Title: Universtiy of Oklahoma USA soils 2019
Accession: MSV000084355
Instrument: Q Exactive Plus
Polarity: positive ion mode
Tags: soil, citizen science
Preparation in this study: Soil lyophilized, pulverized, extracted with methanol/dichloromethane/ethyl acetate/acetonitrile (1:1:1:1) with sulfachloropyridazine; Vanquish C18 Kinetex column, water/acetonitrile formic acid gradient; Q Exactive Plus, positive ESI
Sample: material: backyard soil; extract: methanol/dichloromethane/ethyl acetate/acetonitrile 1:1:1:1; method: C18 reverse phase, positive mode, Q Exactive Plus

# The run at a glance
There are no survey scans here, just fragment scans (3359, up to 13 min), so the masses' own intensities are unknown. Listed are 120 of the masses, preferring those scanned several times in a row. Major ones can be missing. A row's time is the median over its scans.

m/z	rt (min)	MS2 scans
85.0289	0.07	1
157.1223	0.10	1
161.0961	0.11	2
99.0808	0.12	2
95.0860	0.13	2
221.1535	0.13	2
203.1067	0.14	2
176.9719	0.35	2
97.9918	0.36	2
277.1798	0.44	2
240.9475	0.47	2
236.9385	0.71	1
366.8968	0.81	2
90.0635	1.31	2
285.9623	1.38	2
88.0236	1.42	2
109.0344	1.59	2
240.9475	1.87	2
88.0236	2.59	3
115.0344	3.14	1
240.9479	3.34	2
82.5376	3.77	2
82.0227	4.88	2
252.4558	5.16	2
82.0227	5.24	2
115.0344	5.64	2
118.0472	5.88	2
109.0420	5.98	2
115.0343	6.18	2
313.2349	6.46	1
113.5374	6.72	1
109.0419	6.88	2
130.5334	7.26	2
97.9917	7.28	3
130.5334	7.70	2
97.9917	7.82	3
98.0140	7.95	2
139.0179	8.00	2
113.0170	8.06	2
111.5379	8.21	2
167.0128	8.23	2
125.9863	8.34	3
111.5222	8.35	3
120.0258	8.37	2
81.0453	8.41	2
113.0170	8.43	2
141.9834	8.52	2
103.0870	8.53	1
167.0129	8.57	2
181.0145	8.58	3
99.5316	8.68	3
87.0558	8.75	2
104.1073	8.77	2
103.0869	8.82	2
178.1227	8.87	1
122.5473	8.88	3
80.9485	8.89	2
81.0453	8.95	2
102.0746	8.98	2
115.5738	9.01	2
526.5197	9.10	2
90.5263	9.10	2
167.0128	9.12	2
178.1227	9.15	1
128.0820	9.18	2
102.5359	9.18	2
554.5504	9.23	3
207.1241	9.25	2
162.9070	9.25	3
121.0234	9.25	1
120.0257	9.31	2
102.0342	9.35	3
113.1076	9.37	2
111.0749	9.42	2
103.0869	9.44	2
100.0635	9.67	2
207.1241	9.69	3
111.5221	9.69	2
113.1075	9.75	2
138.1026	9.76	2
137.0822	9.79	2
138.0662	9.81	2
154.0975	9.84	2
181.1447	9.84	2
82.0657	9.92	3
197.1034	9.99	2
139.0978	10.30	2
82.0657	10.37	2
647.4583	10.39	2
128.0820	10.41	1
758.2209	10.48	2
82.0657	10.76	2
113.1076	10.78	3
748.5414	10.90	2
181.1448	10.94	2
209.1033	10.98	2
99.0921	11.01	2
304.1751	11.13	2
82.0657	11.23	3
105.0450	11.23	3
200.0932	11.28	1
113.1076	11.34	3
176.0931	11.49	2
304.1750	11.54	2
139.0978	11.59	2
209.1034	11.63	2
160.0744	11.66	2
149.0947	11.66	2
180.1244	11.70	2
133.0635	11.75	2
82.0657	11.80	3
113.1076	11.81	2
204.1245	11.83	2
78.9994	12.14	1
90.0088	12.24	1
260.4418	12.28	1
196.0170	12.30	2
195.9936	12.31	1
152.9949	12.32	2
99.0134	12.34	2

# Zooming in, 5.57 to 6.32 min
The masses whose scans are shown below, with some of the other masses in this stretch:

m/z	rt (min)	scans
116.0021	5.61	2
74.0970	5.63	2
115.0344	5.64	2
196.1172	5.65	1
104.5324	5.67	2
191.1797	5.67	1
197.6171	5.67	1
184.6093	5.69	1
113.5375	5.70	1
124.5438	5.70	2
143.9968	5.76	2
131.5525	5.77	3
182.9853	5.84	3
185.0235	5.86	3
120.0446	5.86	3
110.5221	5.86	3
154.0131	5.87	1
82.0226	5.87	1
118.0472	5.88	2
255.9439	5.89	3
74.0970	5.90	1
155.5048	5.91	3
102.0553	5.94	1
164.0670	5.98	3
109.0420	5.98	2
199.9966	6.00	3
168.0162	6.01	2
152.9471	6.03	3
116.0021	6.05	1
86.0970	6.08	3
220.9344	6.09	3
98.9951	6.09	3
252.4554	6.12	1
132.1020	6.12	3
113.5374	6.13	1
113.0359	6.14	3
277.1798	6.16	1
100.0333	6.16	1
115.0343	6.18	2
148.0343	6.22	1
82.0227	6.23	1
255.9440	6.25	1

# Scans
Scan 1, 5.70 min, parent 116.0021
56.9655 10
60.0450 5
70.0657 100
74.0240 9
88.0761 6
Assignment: No confident formula. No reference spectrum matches.

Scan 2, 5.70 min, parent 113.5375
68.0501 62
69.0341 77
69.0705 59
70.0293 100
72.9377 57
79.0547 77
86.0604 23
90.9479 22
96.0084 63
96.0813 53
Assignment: No confident formula. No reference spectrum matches.

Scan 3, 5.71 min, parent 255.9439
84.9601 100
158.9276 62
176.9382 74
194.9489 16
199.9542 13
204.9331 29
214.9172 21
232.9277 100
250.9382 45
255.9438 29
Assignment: Reads as inorganic or metal-containing ion. (p = 0.80)

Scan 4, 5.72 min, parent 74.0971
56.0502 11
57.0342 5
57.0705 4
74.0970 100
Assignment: The ion is C4H12N+.

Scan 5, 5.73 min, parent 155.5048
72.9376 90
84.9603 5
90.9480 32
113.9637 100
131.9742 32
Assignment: Reads as inorganic or metal-containing ion. (p = 0.80)

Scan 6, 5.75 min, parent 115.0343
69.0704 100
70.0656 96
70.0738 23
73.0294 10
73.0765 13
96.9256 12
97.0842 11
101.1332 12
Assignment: No confident formula. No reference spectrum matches.

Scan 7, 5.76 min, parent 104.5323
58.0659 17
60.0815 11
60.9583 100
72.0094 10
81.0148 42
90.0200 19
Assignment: No confident formula. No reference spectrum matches.

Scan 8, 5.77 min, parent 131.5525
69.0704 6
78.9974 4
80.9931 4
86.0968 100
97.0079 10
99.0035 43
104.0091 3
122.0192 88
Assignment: No confident formula. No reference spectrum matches.

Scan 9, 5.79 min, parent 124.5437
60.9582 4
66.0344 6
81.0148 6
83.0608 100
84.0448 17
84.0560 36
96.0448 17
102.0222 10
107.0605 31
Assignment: No confident formula. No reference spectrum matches.

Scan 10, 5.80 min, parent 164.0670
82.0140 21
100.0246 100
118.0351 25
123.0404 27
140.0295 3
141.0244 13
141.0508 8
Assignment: Reads as magnesium adduct ion (MgC6H10N3O+). (p = 0.56)

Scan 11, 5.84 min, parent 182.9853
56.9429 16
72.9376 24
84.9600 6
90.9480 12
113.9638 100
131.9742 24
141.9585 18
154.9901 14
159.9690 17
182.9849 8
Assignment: Reads as inorganic or metal-containing ion. (p = 0.80)

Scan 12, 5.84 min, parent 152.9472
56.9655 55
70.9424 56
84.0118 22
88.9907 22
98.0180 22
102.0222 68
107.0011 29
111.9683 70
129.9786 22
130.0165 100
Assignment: No confident formula. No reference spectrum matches.

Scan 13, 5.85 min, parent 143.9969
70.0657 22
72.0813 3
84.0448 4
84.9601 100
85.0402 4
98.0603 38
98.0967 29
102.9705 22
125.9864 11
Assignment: Reads as calcium adduct ion (CaC4H5N2Na+). This scan alone may not settle the call. (p = 0.77)

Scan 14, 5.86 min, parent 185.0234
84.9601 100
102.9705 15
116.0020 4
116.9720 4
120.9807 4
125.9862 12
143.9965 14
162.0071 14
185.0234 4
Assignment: Reads as calcium adduct ion (CaC5H9N2O3+). (p = 0.93)

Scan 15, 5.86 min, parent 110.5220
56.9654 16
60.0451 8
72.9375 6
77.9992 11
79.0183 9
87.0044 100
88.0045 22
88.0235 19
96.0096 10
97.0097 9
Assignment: No confident formula. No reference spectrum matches.

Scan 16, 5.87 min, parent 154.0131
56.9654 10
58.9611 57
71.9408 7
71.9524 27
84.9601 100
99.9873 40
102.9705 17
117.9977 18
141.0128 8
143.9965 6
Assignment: Reads as inorganic or metal-containing ion. (p = 0.80)

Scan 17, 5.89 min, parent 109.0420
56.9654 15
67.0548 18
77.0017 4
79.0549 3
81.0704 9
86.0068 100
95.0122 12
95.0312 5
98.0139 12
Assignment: No confident formula. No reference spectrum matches.

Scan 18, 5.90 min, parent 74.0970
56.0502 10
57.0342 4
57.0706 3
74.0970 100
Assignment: The ion is C4H12N+.

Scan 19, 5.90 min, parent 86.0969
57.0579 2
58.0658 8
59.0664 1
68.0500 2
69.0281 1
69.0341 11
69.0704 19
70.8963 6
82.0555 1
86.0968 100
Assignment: Ion C5H12N+, likely [M+H]+ of C5H11N; structure open. (p = 0.87).
Chance of each structure for C5H11N [M+H]+: Piperidine, C1CCNCC1 20% | 3-methylbutan-1-imine, CC(C)CC=N 10% | 2-methylbutan-1-imine, CCC(C)C=N 4% | other 66%
Peak formulas, by exact mass: 58.0658 C3H8N+ loss of C2H4 | 69.0704 C5H9+ loss of NH3 | 86.0968 precursor

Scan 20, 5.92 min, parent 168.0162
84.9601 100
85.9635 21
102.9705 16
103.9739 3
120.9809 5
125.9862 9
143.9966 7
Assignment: Reads as inorganic or metal-containing ion. (p = 0.80)

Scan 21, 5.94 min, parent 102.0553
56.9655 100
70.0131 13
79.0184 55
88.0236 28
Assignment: Tentative composition C4H8NO2+. This ion alone may not settle the call. Some main peaks are unassigned, so the spectrum may be mixed.

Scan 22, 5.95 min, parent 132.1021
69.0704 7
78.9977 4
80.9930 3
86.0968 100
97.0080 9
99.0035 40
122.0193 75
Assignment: Ion C6H14NO2+, likely [M+H]+ of C6H13NO2; structure open. Some main peaks are unassigned, so the spectrum may be mixed.

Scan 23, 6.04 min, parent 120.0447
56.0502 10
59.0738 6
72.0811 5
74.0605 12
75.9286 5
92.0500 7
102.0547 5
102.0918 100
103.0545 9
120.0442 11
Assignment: Tentative composition C7H6NO+. The call may need more than this one scan.

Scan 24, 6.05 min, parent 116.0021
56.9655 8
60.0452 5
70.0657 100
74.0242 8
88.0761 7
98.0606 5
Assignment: No confident formula. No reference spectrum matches.

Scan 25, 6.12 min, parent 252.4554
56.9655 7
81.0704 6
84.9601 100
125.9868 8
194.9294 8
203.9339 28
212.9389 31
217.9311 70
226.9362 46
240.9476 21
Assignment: Reads as inorganic or metal-containing ion. (p = 0.80)

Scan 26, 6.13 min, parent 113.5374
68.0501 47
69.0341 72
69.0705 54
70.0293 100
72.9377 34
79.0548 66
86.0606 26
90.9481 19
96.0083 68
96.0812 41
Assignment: No confident formula. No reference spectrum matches.

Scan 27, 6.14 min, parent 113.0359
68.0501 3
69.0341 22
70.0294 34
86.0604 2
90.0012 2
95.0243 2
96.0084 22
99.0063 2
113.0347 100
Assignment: Tentatively Uracil, O=c1cc[nH]c(=O)[nH]1 (C4H4N2O2, [M+H]+). (p = 0.52).
Chance of each structure for C4H4N2O2 [M+H]+: Uracil, O=c1cc[nH]c(=O)[nH]1 52% | other 48%
Peak formulas, by exact mass: 70.0294 C3H4NO+ loss of HNCO | 95.0243 C4H3N2O+ loss of H2O | 96.0084 C4H2NO2+ loss of NH3 | 113.0347 precursor

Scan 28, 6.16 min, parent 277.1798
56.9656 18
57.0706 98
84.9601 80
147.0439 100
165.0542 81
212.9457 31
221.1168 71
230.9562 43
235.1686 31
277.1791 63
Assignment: Tentatively 3,5-Di-tert-butyl-4-hydroxycinnamic acid, (E)-, CC(C)(C)c1cc(C=CC(=O)O)cc(C(C)(C)C)c1O (C17H24O3, [M+H]+). (p = 0.64).
Chance of each structure for C17H24O3 [M+H]+: 3,5-Di-tert-butyl-4-hydroxycinnamic acid, (E)-, CC(C)(C)c1cc(C=CC(=O)O)cc(C(C)(C)C)c1O 64% | other 36%
Peak formulas, by exact mass: 57.0706 C4H9+ | 147.0439 C9H7O2+ loss of C8H18O | 165.0542 C9H9O3+ loss of C8H16 | 221.1168 C13H17O3+ loss of C4H8 | 235.1686 C15H23O2+ loss of C2H2O | 277.1791 precursor

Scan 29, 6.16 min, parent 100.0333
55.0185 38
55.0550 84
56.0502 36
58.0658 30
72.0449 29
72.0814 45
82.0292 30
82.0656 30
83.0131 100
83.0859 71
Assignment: Low-mass fragments fit 55.0550 C4H7+. No confident formula. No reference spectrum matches.

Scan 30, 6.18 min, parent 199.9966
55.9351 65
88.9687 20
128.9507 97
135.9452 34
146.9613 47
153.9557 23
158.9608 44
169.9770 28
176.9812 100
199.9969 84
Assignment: Reads as inorganic or metal-containing ion. (p = 0.80)

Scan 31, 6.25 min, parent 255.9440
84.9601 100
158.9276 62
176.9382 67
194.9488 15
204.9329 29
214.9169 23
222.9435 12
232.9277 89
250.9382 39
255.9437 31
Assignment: Reads as inorganic or metal-containing ion. (p = 0.80)

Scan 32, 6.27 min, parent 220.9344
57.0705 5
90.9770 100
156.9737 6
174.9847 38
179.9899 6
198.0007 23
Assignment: Reads as inorganic or metal-containing ion. (p = 0.80)

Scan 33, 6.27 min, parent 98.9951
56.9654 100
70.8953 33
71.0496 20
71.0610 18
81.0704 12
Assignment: Reads as inorganic or metal-containing ion. (p = 0.80)

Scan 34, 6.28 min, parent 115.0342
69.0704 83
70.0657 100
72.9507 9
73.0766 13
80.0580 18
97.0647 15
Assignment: No confident formula. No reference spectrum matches.

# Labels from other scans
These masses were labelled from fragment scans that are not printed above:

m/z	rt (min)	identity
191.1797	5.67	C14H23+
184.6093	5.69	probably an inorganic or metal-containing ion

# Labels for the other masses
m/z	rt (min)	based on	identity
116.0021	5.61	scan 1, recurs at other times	unlabelled (perhaps background, or a peak's tail)
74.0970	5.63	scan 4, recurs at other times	probably C4H12N+ (perhaps background, or a peak's tail)
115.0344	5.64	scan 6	unlabelled
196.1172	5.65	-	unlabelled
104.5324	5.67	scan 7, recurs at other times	unlabelled (perhaps background, or a peak's tail)
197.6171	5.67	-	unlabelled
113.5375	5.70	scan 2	unlabelled
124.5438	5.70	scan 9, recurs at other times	unlabelled (perhaps background, or a peak's tail)
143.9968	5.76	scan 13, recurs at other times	probably a calcium adduct ion (perhaps background, or a peak's tail)
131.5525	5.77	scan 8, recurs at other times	unlabelled (perhaps background, or a peak's tail)
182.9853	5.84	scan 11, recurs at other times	probably an inorganic or metal-containing ion (perhaps background, or a peak's tail)
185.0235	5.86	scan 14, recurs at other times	probably a calcium adduct ion (perhaps background, or a peak's tail)
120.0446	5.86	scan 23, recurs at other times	tentatively C7H6NO+ (perhaps background, or a peak's tail)
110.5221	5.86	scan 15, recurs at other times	unlabelled (perhaps background, or a peak's tail)
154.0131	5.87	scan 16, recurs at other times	probably an inorganic or metal-containing ion (perhaps background, or a peak's tail)
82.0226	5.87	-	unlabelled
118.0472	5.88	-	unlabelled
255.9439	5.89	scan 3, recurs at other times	probably an inorganic or metal-containing ion (perhaps background, or a peak's tail)
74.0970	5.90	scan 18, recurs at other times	probably C4H12N+ (perhaps background, or a peak's tail)
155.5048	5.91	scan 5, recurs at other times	probably an inorganic or metal-containing ion (perhaps background, or a peak's tail)
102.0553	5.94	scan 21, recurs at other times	tentatively C4H8NO2+ (the spectrum may be mixed) (perhaps background, or a peak's tail)
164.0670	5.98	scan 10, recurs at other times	probably a magnesium adduct ion (perhaps background, or a peak's tail)
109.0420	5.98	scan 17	unlabelled
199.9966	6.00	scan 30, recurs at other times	probably an inorganic or metal-containing ion (perhaps background, or a peak's tail)
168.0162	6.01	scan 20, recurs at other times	probably an inorganic or metal-containing ion (perhaps background, or a peak's tail)
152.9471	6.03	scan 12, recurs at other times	unlabelled (perhaps background, or a peak's tail)
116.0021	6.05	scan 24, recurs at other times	unlabelled (perhaps background, or a peak's tail)
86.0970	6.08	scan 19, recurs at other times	probably C5H11N [M+H]+ (perhaps background, or a peak's tail)
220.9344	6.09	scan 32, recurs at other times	probably an inorganic or metal-containing ion (perhaps background, or a peak's tail)
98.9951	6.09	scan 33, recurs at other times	probably an inorganic or metal-containing ion (perhaps background, or a peak's tail)
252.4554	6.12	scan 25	probably an inorganic or metal-containing ion
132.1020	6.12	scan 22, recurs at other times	probably C6H13NO2 [M+H]+ (the spectrum may be mixed) (perhaps background, or a peak's tail)
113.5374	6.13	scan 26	unlabelled
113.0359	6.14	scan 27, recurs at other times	tentatively Uracil, C4H4N2O2 [M+H]+ (perhaps background, or a peak's tail)
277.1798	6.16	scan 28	tentatively 3,5-Di-tert-butyl-4-hydroxycinnamic acid, (E)-, C17H24O3 [M+H]+, usually a lab contaminant
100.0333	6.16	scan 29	unlabelled
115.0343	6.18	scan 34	unlabelled
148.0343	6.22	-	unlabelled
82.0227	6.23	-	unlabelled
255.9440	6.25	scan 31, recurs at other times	probably an inorganic or metal-containing ion (perhaps background, or a peak's tail)